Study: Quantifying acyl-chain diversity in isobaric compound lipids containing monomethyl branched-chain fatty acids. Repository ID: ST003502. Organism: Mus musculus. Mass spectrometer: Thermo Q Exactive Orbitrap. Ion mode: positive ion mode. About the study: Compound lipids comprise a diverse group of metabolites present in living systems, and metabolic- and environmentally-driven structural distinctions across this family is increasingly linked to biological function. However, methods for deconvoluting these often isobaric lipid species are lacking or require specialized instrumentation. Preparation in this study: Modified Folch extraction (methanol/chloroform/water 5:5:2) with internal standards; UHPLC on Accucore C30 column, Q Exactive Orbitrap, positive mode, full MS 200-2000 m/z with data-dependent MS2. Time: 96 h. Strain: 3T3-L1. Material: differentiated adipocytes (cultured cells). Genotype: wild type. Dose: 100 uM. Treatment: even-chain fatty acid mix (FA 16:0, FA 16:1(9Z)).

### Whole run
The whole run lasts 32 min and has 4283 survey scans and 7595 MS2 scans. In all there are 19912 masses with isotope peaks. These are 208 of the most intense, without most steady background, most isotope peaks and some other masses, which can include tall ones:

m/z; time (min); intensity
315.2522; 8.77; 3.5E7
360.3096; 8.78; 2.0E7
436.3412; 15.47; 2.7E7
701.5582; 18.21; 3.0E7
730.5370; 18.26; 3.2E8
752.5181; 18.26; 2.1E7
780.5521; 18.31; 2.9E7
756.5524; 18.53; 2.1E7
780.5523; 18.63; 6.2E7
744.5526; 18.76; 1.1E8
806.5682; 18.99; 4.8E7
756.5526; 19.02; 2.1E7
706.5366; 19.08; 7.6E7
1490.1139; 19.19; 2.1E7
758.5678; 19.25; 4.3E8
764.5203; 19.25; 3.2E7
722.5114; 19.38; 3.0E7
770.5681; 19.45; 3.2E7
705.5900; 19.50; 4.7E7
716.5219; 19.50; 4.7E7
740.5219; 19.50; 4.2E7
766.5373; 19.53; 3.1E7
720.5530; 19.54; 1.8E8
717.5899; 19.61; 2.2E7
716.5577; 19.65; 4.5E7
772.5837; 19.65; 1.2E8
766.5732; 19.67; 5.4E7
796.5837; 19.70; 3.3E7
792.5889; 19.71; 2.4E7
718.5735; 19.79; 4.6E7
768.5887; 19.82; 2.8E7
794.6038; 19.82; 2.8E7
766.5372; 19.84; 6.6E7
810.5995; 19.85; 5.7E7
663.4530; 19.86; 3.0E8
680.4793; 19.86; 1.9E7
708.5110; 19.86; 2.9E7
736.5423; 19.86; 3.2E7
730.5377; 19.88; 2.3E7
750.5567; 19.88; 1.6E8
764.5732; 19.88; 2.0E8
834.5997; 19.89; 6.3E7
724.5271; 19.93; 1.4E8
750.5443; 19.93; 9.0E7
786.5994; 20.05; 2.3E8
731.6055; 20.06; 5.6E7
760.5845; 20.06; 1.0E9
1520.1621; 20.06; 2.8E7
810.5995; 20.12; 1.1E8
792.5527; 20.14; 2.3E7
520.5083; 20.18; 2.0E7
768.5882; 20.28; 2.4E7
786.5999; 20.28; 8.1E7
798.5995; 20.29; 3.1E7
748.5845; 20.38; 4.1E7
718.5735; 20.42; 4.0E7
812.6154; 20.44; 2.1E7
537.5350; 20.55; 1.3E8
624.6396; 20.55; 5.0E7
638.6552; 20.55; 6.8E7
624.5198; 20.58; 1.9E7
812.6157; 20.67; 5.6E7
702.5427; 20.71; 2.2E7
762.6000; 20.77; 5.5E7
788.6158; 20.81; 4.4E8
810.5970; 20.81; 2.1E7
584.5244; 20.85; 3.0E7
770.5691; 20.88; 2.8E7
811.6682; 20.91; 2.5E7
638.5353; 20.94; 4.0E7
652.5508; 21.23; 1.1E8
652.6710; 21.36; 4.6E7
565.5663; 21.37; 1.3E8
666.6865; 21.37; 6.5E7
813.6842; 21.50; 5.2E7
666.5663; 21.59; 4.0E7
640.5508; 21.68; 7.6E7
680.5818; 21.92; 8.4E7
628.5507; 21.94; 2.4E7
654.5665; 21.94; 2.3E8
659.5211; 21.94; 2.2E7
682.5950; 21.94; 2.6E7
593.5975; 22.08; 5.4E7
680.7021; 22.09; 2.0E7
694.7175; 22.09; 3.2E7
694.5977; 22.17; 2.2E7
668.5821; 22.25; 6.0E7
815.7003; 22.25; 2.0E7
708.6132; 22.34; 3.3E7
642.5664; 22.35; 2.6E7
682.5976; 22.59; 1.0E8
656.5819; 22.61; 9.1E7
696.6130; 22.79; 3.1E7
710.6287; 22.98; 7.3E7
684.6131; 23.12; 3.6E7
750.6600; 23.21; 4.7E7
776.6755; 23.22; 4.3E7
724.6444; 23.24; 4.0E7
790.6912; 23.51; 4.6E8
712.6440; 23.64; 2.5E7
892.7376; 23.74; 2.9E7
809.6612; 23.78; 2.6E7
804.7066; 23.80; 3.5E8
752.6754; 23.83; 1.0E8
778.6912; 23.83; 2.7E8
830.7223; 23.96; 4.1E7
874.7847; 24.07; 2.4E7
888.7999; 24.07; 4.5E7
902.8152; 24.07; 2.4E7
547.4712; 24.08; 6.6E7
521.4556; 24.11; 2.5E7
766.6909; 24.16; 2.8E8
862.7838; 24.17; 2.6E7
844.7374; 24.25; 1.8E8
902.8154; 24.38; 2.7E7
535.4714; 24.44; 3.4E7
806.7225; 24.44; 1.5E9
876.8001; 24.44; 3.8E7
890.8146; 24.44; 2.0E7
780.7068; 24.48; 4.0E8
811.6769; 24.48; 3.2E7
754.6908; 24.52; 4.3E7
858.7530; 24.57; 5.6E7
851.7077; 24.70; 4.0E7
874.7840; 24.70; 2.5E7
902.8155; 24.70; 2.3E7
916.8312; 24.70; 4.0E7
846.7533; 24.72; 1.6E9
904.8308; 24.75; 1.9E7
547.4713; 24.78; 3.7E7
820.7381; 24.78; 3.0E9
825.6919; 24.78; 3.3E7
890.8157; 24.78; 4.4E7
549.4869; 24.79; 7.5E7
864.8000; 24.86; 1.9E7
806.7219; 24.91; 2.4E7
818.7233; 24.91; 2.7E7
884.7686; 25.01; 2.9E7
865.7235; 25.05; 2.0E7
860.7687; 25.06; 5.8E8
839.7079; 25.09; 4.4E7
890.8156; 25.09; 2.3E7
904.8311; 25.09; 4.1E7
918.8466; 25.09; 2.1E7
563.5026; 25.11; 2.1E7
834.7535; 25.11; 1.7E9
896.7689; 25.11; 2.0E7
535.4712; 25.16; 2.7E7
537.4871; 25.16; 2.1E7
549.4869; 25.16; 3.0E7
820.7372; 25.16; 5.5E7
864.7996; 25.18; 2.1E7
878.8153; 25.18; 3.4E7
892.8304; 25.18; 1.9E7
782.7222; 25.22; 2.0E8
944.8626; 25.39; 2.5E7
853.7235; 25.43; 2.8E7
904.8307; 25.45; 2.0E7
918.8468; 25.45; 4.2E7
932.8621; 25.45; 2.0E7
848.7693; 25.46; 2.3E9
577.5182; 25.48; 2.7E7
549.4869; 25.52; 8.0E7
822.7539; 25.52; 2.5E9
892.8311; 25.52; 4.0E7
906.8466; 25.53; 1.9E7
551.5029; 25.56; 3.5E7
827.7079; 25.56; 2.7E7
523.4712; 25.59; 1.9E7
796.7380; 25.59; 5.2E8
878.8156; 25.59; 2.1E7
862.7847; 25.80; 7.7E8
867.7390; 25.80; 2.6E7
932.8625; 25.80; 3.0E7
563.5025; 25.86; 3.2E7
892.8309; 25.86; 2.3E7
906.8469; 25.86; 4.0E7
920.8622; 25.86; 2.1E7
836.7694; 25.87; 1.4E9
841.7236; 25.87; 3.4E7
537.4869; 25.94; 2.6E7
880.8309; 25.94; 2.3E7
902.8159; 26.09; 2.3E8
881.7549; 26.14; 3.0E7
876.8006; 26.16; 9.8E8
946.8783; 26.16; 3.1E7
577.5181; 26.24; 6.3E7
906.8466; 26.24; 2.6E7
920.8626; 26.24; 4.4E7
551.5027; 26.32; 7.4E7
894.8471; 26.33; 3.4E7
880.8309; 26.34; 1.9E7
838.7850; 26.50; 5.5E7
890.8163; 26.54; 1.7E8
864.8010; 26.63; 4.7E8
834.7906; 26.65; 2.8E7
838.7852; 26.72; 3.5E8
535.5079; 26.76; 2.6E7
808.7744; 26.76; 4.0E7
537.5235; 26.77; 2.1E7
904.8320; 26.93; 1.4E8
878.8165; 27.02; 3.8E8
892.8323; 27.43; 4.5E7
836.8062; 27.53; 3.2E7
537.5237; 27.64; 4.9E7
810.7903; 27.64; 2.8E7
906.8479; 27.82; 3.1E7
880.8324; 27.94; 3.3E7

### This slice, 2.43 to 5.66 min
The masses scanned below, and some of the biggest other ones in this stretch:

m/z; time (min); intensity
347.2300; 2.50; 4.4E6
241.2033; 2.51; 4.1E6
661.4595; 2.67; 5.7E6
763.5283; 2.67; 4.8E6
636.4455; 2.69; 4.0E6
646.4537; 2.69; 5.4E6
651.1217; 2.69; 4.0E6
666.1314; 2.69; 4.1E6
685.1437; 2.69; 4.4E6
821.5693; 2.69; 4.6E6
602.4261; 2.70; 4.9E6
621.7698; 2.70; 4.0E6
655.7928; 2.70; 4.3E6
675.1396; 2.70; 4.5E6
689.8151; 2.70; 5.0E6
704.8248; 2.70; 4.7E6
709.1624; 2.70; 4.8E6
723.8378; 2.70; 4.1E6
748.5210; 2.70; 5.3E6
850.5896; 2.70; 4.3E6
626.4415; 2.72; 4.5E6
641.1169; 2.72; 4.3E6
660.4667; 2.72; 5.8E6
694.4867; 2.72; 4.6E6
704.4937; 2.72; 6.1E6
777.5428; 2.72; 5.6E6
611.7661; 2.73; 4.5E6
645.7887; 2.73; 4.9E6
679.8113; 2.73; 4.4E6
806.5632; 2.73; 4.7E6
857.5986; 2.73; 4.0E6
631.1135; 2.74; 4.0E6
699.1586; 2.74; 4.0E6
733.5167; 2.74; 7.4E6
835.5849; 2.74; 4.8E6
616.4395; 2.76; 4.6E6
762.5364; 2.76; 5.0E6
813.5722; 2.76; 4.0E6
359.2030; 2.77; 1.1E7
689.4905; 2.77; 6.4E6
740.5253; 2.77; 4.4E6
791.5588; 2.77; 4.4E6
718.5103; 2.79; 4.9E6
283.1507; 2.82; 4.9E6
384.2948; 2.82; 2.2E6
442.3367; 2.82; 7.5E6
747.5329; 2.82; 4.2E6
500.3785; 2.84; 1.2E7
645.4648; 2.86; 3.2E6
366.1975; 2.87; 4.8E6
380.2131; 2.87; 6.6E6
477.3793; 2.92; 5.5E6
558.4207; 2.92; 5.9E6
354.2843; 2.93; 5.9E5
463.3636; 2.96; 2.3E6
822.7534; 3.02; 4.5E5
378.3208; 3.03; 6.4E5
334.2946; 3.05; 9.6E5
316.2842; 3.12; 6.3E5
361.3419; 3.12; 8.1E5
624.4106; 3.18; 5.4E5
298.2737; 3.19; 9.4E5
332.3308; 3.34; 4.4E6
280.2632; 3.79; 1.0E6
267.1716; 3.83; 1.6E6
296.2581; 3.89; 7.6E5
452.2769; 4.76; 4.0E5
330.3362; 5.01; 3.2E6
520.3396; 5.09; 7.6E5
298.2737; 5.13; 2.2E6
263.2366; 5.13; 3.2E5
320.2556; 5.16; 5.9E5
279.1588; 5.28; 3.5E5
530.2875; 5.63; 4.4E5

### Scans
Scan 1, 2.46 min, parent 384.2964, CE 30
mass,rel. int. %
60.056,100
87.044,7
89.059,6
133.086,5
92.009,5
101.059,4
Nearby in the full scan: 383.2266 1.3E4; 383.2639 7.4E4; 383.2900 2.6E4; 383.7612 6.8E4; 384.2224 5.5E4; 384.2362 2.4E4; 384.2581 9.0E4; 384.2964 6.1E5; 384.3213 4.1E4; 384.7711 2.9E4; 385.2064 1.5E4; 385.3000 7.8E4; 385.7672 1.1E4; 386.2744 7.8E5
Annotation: Small ions: 133.086 C6H13O3+, 89.059 C4H9O2+, 87.044 C4H7O2+.

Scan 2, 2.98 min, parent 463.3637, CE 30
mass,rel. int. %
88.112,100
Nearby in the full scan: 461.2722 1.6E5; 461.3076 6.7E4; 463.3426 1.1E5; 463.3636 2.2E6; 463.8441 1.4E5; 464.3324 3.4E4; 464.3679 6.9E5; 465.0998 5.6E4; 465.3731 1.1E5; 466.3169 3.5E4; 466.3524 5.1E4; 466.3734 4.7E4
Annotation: Small ions: 88.112 C5H14N+. Ranked ion formulas (unconfirmed): C26H47N4O3+, score 0.80. Top candidate: [M+H]+ of C26H46N4O3.

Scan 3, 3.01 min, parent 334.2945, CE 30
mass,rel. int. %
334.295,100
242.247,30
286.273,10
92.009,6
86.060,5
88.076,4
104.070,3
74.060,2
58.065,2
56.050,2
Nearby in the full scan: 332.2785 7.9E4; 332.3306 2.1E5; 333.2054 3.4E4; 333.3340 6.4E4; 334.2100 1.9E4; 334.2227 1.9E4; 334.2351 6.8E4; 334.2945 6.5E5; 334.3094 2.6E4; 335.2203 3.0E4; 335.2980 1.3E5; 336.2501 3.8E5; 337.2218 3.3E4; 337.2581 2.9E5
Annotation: The ion is C18H40NO4+. Class: Organonitrogen compounds.
Peak formulas, by exact mass: 56.050: C3H6N+ | 58.065: C3H8N+ | 74.060: C3H8NO+ | 86.060: C4H8NO+ | 88.076: C4H10NO+ | 104.070: C4H10NO2+ | 242.247: C15H32NO+ | 286.273: C17H36NO2+ | 334.295: precursor

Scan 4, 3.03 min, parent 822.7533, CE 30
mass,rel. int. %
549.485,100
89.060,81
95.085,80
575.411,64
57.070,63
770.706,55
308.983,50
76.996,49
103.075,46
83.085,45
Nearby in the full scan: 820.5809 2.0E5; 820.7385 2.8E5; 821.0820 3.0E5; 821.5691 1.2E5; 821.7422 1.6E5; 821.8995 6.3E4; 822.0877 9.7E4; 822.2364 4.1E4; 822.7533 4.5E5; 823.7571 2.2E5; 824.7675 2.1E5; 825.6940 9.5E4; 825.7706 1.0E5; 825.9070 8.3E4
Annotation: Ion C51H100NO6+, likely [M+NH4]+ of C51H96O6; structure open. Class: Glycerolipids.
Peak formulas, by exact mass: 57.070: C4H9+ | 83.085: C6H11+ | 95.085: C7H11+ | 103.075: C5H11O2+ | 549.485: C35H65O4+

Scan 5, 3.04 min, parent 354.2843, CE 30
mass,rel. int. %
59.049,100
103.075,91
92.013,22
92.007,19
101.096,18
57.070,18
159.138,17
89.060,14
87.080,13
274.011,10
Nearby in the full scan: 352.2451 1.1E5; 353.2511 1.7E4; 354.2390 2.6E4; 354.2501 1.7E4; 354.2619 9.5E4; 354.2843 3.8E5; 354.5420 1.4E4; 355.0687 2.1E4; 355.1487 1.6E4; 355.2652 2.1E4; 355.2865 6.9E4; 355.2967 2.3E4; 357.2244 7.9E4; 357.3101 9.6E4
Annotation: Ion C17H40NO6+, likely [M+NH4]+ of C17H36O6; structure open. Class: Organooxygen compounds.
Structure candidates for C17H36O6 [M+NH4]+, most likely first: CCCCOCCOCCOCOCCOCCOCCCC, p=0.42 | none of these, p=0.58
Peak formulas, by exact mass: 57.070: C4H9+ | 59.049: C3H7O+ | 87.080: C5H11O+ | 89.060: C4H9O2+ | 101.096: C6H13O+ | 103.075: C5H11O2+ | 159.138: C9H19O2+

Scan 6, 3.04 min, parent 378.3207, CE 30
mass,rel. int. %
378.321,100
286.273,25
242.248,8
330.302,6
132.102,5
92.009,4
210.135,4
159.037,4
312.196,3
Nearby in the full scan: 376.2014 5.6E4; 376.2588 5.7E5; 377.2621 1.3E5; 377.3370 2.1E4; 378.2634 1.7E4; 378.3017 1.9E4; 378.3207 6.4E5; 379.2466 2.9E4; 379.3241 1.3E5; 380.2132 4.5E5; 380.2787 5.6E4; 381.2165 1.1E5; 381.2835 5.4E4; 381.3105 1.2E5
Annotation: Ranked ion formulas (unconfirmed): C20H44NO5+, score 0.71. Assuming C20H44NO5+: fragments: 286.273 C17H36NO2+, 242.248 C15H32NO+.

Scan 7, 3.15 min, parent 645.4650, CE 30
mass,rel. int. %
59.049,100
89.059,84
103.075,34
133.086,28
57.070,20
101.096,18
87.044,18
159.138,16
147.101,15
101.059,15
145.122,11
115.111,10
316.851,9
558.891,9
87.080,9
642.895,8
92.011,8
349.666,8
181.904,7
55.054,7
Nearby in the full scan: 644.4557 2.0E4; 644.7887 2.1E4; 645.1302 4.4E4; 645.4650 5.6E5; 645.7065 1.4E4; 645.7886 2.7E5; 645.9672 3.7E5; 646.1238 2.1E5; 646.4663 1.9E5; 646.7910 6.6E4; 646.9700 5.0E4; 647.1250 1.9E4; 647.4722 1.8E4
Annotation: Small ions: 147.101 C7H15O3+, 145.122 C8H17O2+, 133.086 C6H13O3+, 115.111 C7H15O+, 103.075 C5H11O2+, 101.096 C6H13O+, 101.059 C5H9O2+, 89.059 C4H9O2+, 87.080 C5H11O+, 87.044 C4H7O2+, 59.049 C3H7O+, 57.070 C4H9+, 55.054 C4H7+. Commonly read as 133.086 (polyethylene glycol unit), 89.059 (polyethylene glycol unit), though other structures fit. The spectrum may be mixed.

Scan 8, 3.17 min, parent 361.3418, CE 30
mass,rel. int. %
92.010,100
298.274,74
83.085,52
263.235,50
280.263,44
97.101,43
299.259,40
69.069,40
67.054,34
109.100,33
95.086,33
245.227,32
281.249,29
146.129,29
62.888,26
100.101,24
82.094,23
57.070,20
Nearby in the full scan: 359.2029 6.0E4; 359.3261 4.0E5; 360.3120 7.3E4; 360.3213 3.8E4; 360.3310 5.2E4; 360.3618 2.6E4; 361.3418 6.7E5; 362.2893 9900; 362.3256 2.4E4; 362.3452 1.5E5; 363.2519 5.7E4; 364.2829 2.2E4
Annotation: Small ions: 146.129 C6H16N3O+, 97.101 C7H13+, 95.086 C7H11+, 83.085 C6H11+, 69.069 C5H9+, 67.054 C5H7+, 57.070 C4H9+.

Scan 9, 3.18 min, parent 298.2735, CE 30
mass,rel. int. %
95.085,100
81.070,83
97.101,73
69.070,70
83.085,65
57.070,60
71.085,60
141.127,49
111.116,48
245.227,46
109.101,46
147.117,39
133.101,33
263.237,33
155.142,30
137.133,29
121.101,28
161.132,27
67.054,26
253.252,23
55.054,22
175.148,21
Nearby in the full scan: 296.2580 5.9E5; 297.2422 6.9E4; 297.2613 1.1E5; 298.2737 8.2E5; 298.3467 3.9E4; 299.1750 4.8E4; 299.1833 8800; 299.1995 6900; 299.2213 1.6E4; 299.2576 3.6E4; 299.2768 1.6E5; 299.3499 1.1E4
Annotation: The ion is C18H36NO2+.
Peak formulas, by exact mass: 55.054: C4H7+ | 57.070: C4H9+ | 67.054: C5H7+ | 69.070: C5H9+ | 71.085: C5H11+ | 81.070: C6H9+ | 83.085: C6H11+ | 95.085: C7H11+ | 97.101: C7H13+ | 109.101: C8H13+ | 111.116: C8H15+ | 121.101: C9H13+ | 133.101: C10H13+ | 137.133: C10H17+ | 141.127: C9H17O+ | 147.117: C11H15+ | 155.142: C10H19O+ | 161.132: C12H17+ | 245.227: C18H29+ | 253.252: C17H33O+ | 263.237: C18H31O+

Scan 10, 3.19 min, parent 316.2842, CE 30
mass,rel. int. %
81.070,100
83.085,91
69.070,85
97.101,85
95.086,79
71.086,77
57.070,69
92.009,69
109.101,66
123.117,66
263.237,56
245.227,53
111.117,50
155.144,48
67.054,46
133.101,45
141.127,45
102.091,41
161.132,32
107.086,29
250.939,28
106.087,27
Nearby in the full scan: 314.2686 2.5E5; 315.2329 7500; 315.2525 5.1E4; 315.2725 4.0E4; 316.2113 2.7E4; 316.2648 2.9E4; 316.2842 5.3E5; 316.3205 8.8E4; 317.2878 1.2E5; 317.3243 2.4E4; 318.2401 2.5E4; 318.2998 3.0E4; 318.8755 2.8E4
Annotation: The ion is C18H38NO3+.
Peak formulas, by exact mass: 57.070: C4H9+ | 67.054: C5H7+ | 69.070: C5H9+ | 71.086: C5H11+ | 81.070: C6H9+ | 83.085: C6H11+ | 95.086: C7H11+ | 97.101: C7H13+ | 107.086: C8H11+ | 109.101: C8H13+ | 111.117: C8H15+ | 123.117: C9H15+ | 133.101: C10H13+ | 141.127: C9H17O+ | 155.144: C10H19O+ | 161.132: C12H17+ | 263.237: C18H31O+

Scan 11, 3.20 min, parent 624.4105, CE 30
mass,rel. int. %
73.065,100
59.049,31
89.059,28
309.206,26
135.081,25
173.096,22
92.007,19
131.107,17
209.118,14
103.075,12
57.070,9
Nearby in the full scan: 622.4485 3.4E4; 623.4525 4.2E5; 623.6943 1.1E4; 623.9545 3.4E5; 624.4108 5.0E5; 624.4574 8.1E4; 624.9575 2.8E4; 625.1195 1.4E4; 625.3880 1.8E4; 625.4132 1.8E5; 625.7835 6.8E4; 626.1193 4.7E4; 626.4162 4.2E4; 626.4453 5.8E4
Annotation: Small ions: 131.107 C7H15O2+, 103.075 C5H11O2+, 89.059 C4H9O2+, 73.065 C4H9O+, 59.049 C3H7O+, 57.070 C4H9+. Commonly read as 89.059 (polyethylene glycol unit), though other structures fit.

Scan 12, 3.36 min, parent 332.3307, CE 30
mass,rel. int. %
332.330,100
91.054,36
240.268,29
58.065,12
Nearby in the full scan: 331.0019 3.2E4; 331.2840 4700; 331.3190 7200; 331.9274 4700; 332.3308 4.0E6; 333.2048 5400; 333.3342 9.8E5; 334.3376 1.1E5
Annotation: [M]+ of C23H42N: Benzyl-dimethyl-tetradecylammonium, CCCCCCCCCCCCCC[N+](C)(C)Cc1ccccc1, or an isomer much like it. Class: Benzene and substituted derivatives.
Peak formulas, by exact mass: 58.065: C3H8N+ | 91.054: C7H7+ | 240.268: C16H34N+ | 332.330: precursor

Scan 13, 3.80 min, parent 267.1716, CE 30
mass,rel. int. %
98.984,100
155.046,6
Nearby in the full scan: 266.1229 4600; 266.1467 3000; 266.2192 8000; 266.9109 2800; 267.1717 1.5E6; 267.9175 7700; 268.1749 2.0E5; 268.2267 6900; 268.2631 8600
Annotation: [M+H]+ of C12H27O4P: Tributyl phosphate, CCCCOP(=O)(OCCCC)OCCCC. Class: Organic phosphoric acids and derivatives.
Structure candidates for C12H27O4P [M+H]+, most likely first: Tributyl phosphate, CCCCOP(=O)(OCCCC)OCCCC, p=0.91 | none of these, p=0.09
Peak formulas, by exact mass: 98.984: H4O4P+ | 155.046: C4H12O4P+

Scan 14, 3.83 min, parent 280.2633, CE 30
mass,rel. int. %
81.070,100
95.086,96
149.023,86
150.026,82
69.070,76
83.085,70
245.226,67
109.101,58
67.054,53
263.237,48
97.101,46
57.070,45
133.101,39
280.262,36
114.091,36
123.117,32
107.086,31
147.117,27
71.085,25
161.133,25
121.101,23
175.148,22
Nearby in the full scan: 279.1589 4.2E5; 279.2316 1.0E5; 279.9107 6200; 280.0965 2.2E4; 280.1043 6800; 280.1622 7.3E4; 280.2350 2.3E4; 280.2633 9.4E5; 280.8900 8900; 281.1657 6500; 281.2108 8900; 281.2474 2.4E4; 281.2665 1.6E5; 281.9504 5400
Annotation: Probably FA 18:2 amide, C18H33NO, as [M+H]+.
Peak formulas, by exact mass: 57.070: C4H9+ | 67.054: C5H7+ | 69.070: C5H9+ | 71.085: C5H11+ | 81.070: C6H9+ | 83.085: C6H11+ | 95.086: C7H11+ | 97.101: C7H13+ | 107.086: C8H11+ | 109.101: C8H13+ | 114.091: C6H12NO+ | 121.101: C9H13+ | 123.117: C9H15+ | 133.101: C10H13+ | 147.117: C11H15+ | 245.226: C18H29+ | 263.237: C18H31O+ | 280.262: precursor

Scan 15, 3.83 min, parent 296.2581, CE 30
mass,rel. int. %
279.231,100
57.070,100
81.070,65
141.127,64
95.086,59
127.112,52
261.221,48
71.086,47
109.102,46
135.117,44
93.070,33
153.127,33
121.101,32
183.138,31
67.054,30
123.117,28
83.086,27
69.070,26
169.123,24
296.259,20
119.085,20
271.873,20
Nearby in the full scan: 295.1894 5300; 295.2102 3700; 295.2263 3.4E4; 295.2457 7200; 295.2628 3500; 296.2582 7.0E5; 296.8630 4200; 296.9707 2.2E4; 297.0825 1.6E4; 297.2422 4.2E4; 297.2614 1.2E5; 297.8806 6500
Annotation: The ion is C18H34NO2+.
Peak formulas, by exact mass: 57.070: C4H9+ | 67.054: C5H7+ | 69.070: C5H9+ | 71.086: C5H11+ | 81.070: C6H9+ | 83.086: C6H11+ | 93.070: C7H9+ | 95.086: C7H11+ | 109.102: C8H13+ | 119.085: C9H11+ | 121.101: C9H13+ | 123.117: C9H15+ | 127.112: C8H15O+ | 135.117: C10H15+ | 141.127: C9H17O+ | 153.127: C10H17O+ | 169.123: C10H17O2+ | 183.138: C11H19O2+ | 261.221: C18H29O+ | 279.231: C18H31O2+ | 296.259: precursor

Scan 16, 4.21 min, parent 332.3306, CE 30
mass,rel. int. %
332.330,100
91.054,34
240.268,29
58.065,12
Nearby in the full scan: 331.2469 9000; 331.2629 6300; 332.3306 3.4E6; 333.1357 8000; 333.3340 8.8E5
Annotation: [M]+ of C23H42N: Benzyl-dimethyl-tetradecylammonium, CCCCCCCCCCCCCC[N+](C)(C)Cc1ccccc1, or an isomer much like it. Class: Benzene and substituted derivatives.
Peak formulas, by exact mass: 58.065: C3H8N+ | 91.054: C7H7+ | 240.268: C16H34N+ | 332.330: precursor

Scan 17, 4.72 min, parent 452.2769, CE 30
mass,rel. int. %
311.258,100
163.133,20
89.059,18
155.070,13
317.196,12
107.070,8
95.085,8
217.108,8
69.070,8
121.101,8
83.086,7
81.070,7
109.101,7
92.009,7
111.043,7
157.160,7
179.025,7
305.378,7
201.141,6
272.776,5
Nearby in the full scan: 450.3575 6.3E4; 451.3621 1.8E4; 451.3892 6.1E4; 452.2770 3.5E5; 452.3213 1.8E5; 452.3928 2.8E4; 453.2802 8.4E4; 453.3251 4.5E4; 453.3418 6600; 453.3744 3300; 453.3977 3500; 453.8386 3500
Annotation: Lipid: LPE 16:1 (C21H42NO7P, [M+H]+).
Peak formulas, by exact mass: 69.070: C5H9+ | 81.070: C6H9+ | 83.086: C6H11+ | 89.059: C4H9O2+ | 95.085: C7H11+ | 107.070: C4H11O3+ | 109.101: C8H13+ | 111.043: C6H7O2+ | 121.101: C9H13+ | 155.070: C8H11O3+ | 163.133: C8H19O3+ | 311.258: C19H35O3+

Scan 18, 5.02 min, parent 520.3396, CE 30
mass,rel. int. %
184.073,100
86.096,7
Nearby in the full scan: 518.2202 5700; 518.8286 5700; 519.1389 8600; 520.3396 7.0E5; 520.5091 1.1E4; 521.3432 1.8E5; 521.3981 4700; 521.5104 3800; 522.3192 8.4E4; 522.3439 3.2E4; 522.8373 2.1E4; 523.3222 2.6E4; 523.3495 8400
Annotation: lysophosphatidylcholine; LPC 18:2; C26H50NO7P; [M+H]+. The chain is known only by its carbons and double bonds.
Peak formulas, by exact mass: 86.096: C5H12N+ | 184.073: C5H15NO4P+

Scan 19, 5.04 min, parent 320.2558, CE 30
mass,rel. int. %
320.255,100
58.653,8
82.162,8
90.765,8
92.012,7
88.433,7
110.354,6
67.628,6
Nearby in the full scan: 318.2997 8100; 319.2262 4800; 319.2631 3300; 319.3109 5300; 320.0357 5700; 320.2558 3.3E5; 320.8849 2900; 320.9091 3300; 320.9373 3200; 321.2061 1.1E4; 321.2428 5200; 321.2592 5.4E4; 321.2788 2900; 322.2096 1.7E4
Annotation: The ion is C18H35NNaO2+. This ion alone may not settle the call.

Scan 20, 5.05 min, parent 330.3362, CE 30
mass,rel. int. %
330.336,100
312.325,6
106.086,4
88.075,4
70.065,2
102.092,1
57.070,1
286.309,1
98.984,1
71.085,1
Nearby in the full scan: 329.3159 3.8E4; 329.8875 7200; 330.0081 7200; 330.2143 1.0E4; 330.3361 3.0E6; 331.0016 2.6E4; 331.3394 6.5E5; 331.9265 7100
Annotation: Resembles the [M+H]+ spectrum of Lauryldiethanolamine (CCCCCCCCCCCCN(CCO)CCO, m/z 274.2741); the precursor differs by +C4H8. So [M+H]+ of C20H43NO2. The scaffold is a hypothesis.
Peak formulas, by exact mass: 57.070: C4H9+ | 70.065: C4H8N+ | 71.085: C5H11+ | 88.075: C4H10NO+ | 102.092: C5H12NO+ | 106.086: C4H12NO2+ | 312.325: C20H42NO+ | 330.336: precursor

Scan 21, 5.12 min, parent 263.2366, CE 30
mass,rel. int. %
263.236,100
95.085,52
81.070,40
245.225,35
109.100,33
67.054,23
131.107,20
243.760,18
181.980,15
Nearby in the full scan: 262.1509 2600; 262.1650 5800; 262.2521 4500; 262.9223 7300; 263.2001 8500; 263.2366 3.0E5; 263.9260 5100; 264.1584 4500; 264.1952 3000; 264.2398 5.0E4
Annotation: The ion is C18H31O+.
Peak formulas, by exact mass: 67.054: C5H7+ | 81.070: C6H9+ | 95.085: C7H11+ | 109.100: C8H13+ | 263.236: precursor

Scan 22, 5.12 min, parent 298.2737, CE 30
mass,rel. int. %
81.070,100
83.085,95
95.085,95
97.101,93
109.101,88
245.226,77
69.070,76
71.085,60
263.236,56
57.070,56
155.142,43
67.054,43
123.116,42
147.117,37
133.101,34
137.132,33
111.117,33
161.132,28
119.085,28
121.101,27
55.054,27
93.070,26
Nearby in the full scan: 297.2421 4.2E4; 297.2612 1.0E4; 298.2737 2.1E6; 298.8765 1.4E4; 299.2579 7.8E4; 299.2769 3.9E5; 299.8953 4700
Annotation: The ion is C18H36NO2+.
Peak formulas, by exact mass: 55.054: C4H7+ | 57.070: C4H9+ | 67.054: C5H7+ | 69.070: C5H9+ | 71.085: C5H11+ | 81.070: C6H9+ | 83.085: C6H11+ | 93.070: C7H9+ | 95.085: C7H11+ | 97.101: C7H13+ | 109.101: C8H13+ | 111.117: C8H15+ | 119.085: C9H11+ | 121.101: C9H13+ | 123.116: C9H15+ | 133.101: C10H13+ | 137.132: C10H17+ | 147.117: C11H15+ | 155.142: C10H19O+ | 161.132: C12H17+ | 245.226: C18H29+ | 263.236: C18H31O+

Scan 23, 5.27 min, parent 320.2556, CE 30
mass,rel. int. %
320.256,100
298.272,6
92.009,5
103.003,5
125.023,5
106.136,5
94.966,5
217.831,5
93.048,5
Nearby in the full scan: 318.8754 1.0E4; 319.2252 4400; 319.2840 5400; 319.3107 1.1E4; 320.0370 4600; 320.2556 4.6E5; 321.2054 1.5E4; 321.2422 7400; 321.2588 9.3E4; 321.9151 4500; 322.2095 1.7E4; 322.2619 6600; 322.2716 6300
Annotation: The ion is C18H35NNaO2+. This ion alone may not settle the call.

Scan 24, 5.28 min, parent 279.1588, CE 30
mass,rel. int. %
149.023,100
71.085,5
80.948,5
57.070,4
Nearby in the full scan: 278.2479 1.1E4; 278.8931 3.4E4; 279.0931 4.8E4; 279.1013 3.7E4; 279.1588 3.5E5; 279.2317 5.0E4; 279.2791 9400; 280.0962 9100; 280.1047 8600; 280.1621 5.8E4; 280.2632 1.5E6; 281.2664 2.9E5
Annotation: Tentatively MEHP, CCCCC(CC)COC(=O)c1ccccc1C(=O)O (C16H22O4, [M+H]+). Class: Benzene and substituted derivatives.
Structure candidates for C16H22O4 [M+H]+, most likely first: MEHP, CCCCC(CC)COC(=O)c1ccccc1C(=O)O, p=0.65 | Octyl hydrogen phthalate, CCCCCCCCOC(=O)c1ccccc1C(=O)O, p=0.04 | none of these, p=0.31
Peak formulas, by exact mass: 57.070: C4H9+ | 71.085: C5H11+ | 149.023: C8H5O3+

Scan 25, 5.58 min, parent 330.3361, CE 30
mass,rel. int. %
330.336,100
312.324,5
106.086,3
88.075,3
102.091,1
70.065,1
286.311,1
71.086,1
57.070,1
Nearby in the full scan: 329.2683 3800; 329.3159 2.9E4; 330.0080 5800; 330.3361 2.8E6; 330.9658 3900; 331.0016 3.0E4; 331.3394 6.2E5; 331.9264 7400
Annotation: Level 3: related to the [M+H]+ ion of Lauryldiethanolamine, CCCCCCCCCCCCN(CCO)CCO, with +C4H8 (+56.0626 Da). Likely C20H43NO2, observed as [M+H]+. The scaffold is a hypothesis.
Peak formulas, by exact mass: 57.070: C4H9+ | 70.065: C4H8N+ | 71.086: C5H11+ | 88.075: C4H10NO+ | 102.091: C5H12NO+ | 106.086: C4H12NO2+ | 312.324: C20H42NO+ | 330.336: precursor

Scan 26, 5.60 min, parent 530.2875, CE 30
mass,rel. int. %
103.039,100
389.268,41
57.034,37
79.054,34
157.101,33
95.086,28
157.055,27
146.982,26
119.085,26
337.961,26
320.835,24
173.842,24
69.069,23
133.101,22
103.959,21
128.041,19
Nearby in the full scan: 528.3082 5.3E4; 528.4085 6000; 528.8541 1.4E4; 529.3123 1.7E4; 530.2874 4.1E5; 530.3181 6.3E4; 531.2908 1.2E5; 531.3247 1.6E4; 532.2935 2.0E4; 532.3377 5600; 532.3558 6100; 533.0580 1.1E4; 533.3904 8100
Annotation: Ion formula probably C26H45NO8P+. This scan alone may not settle the call.
Peak formulas, by exact mass: 57.034: C3H5O+ | 69.069: C5H9+ | 79.054: C6H7+ | 95.086: C7H11+ | 103.039: C4H7O3+ | 119.085: C9H11+ | 133.101: C10H13+ | 157.101: C12H13+ | 389.268: C24H37O4+

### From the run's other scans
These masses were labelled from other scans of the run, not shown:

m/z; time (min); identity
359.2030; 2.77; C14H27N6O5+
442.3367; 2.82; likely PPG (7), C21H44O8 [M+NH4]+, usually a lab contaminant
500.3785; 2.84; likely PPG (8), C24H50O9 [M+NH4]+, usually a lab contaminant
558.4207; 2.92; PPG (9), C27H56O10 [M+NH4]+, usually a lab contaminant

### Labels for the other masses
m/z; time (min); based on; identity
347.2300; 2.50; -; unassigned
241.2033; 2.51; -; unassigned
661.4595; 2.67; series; likely an ethoxylated polymer, one of a series 44.026 Da apart in neutral mass
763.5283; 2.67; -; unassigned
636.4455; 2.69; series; likely an ethoxylated polymer, one of a series 44.026 Da apart in neutral mass
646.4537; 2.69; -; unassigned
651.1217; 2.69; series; likely an ethoxylated polymer, one of a series 44.026 Da apart in neutral mass
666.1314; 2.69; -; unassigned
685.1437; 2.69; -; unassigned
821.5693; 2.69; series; likely an ethoxylated polymer, one of a series 44.026 Da apart in neutral mass
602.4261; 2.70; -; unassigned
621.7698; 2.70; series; likely an ethoxylated polymer, one of a series 44.026 Da apart in neutral mass
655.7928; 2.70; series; likely an ethoxylated polymer, one of a series 44.026 Da apart in neutral mass
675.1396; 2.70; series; likely an ethoxylated polymer, one of a series 44.026 Da apart in neutral mass
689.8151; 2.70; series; likely an ethoxylated polymer, one of a series 44.026 Da apart in neutral mass
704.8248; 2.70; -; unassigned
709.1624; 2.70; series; likely an ethoxylated polymer, one of a series 44.026 Da apart in neutral mass
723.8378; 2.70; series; likely an ethoxylated polymer, one of a series 44.026 Da apart in neutral mass
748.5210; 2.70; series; likely an ethoxylated polymer, one of a series 44.026 Da apart in neutral mass
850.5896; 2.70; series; likely an ethoxylated polymer, one of a series 44.026 Da apart in neutral mass
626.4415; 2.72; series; likely an ethoxylated polymer, one of a series 44.026 Da apart in neutral mass
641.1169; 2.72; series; likely an ethoxylated polymer, one of a series 44.026 Da apart in neutral mass
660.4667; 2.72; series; likely an ethoxylated polymer, one of a series 44.026 Da apart in neutral mass
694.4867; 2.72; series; likely an ethoxylated polymer, one of a series 44.026 Da apart in neutral mass
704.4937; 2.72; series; likely an ethoxylated polymer, one of a series 44.026 Da apart in neutral mass
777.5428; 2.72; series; likely an ethoxylated polymer, one of a series 44.026 Da apart in neutral mass
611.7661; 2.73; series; likely an ethoxylated polymer, one of a series 44.026 Da apart in neutral mass
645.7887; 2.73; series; likely an ethoxylated polymer, one of a series 44.026 Da apart in neutral mass
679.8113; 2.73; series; likely an ethoxylated polymer, one of a series 44.026 Da apart in neutral mass
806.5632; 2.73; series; likely an ethoxylated polymer, one of a series 44.026 Da apart in neutral mass
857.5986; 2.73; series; likely an ethoxylated polymer, one of a series 44.026 Da apart in neutral mass
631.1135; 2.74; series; likely an ethoxylated polymer, one of a series 44.026 Da apart in neutral mass
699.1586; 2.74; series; likely an ethoxylated polymer, one of a series 44.026 Da apart in neutral mass
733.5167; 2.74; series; likely an ethoxylated polymer, one of a series 44.026 Da apart in neutral mass
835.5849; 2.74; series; likely an ethoxylated polymer, one of a series 44.026 Da apart in neutral mass
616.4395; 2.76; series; likely an ethoxylated polymer, one of a series 44.026 Da apart in neutral mass
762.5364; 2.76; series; likely an ethoxylated polymer, one of a series 44.026 Da apart in neutral mass
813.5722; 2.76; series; likely an ethoxylated polymer, one of a series 44.026 Da apart in neutral mass
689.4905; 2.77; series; likely an ethoxylated polymer, one of a series 44.026 Da apart in neutral mass
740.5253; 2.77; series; likely an ethoxylated polymer, one of a series 44.026 Da apart in neutral mass
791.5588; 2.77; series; likely an ethoxylated polymer, one of a series 44.026 Da apart in neutral mass
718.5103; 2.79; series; likely an ethoxylated polymer, one of a series 44.026 Da apart in neutral mass
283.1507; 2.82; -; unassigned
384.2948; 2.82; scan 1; unassigned
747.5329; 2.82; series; likely an ethoxylated polymer, one of a series 44.026 Da apart in neutral mass
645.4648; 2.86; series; likely an ethoxylated polymer, one of a series 44.026 Da apart in neutral mass
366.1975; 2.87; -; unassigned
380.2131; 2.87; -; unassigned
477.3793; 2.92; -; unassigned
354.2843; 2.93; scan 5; probably C17H36O6 [M+NH4]+
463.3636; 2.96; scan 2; unassigned
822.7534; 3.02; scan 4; probably C51H96O6 [M+NH4]+
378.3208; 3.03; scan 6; unassigned
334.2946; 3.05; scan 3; C18H40NO4+
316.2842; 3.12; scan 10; C18H38NO3+
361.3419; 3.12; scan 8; unassigned
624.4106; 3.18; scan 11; unassigned
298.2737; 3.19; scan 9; C18H36NO2+
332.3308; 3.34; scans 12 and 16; Benzyl-dimethyl-tetradecylammonium or an isomer, C23H42N [M]+, usually a lab contaminant
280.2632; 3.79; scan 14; likely FA 18:2 amide, C18H33NO [M+H]+
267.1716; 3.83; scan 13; Tributyl phosphate, C12H27O4P [M+H]+, usually a lab contaminant
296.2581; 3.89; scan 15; C18H34NO2+
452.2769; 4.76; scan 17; LPE 16:1, C21H42NO7P [M+H]+
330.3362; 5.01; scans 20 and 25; probably C20H43NO2 [M+H]+
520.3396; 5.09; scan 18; LPC 18:2, C26H50NO7P [M+H]+
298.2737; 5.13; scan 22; C18H36NO2+
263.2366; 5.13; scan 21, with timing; C18H31O+, probably an in-source fragment of the molecule that gives 298.2737 (C18H36NO2+)
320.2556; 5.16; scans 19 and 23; probably C18H35NNaO2+
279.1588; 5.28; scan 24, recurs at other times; tentatively MEHP, C16H22O4 [M+H]+, usually a lab contaminant (perhaps background, or a peak's tail)
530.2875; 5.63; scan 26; tentatively C26H45NO8P+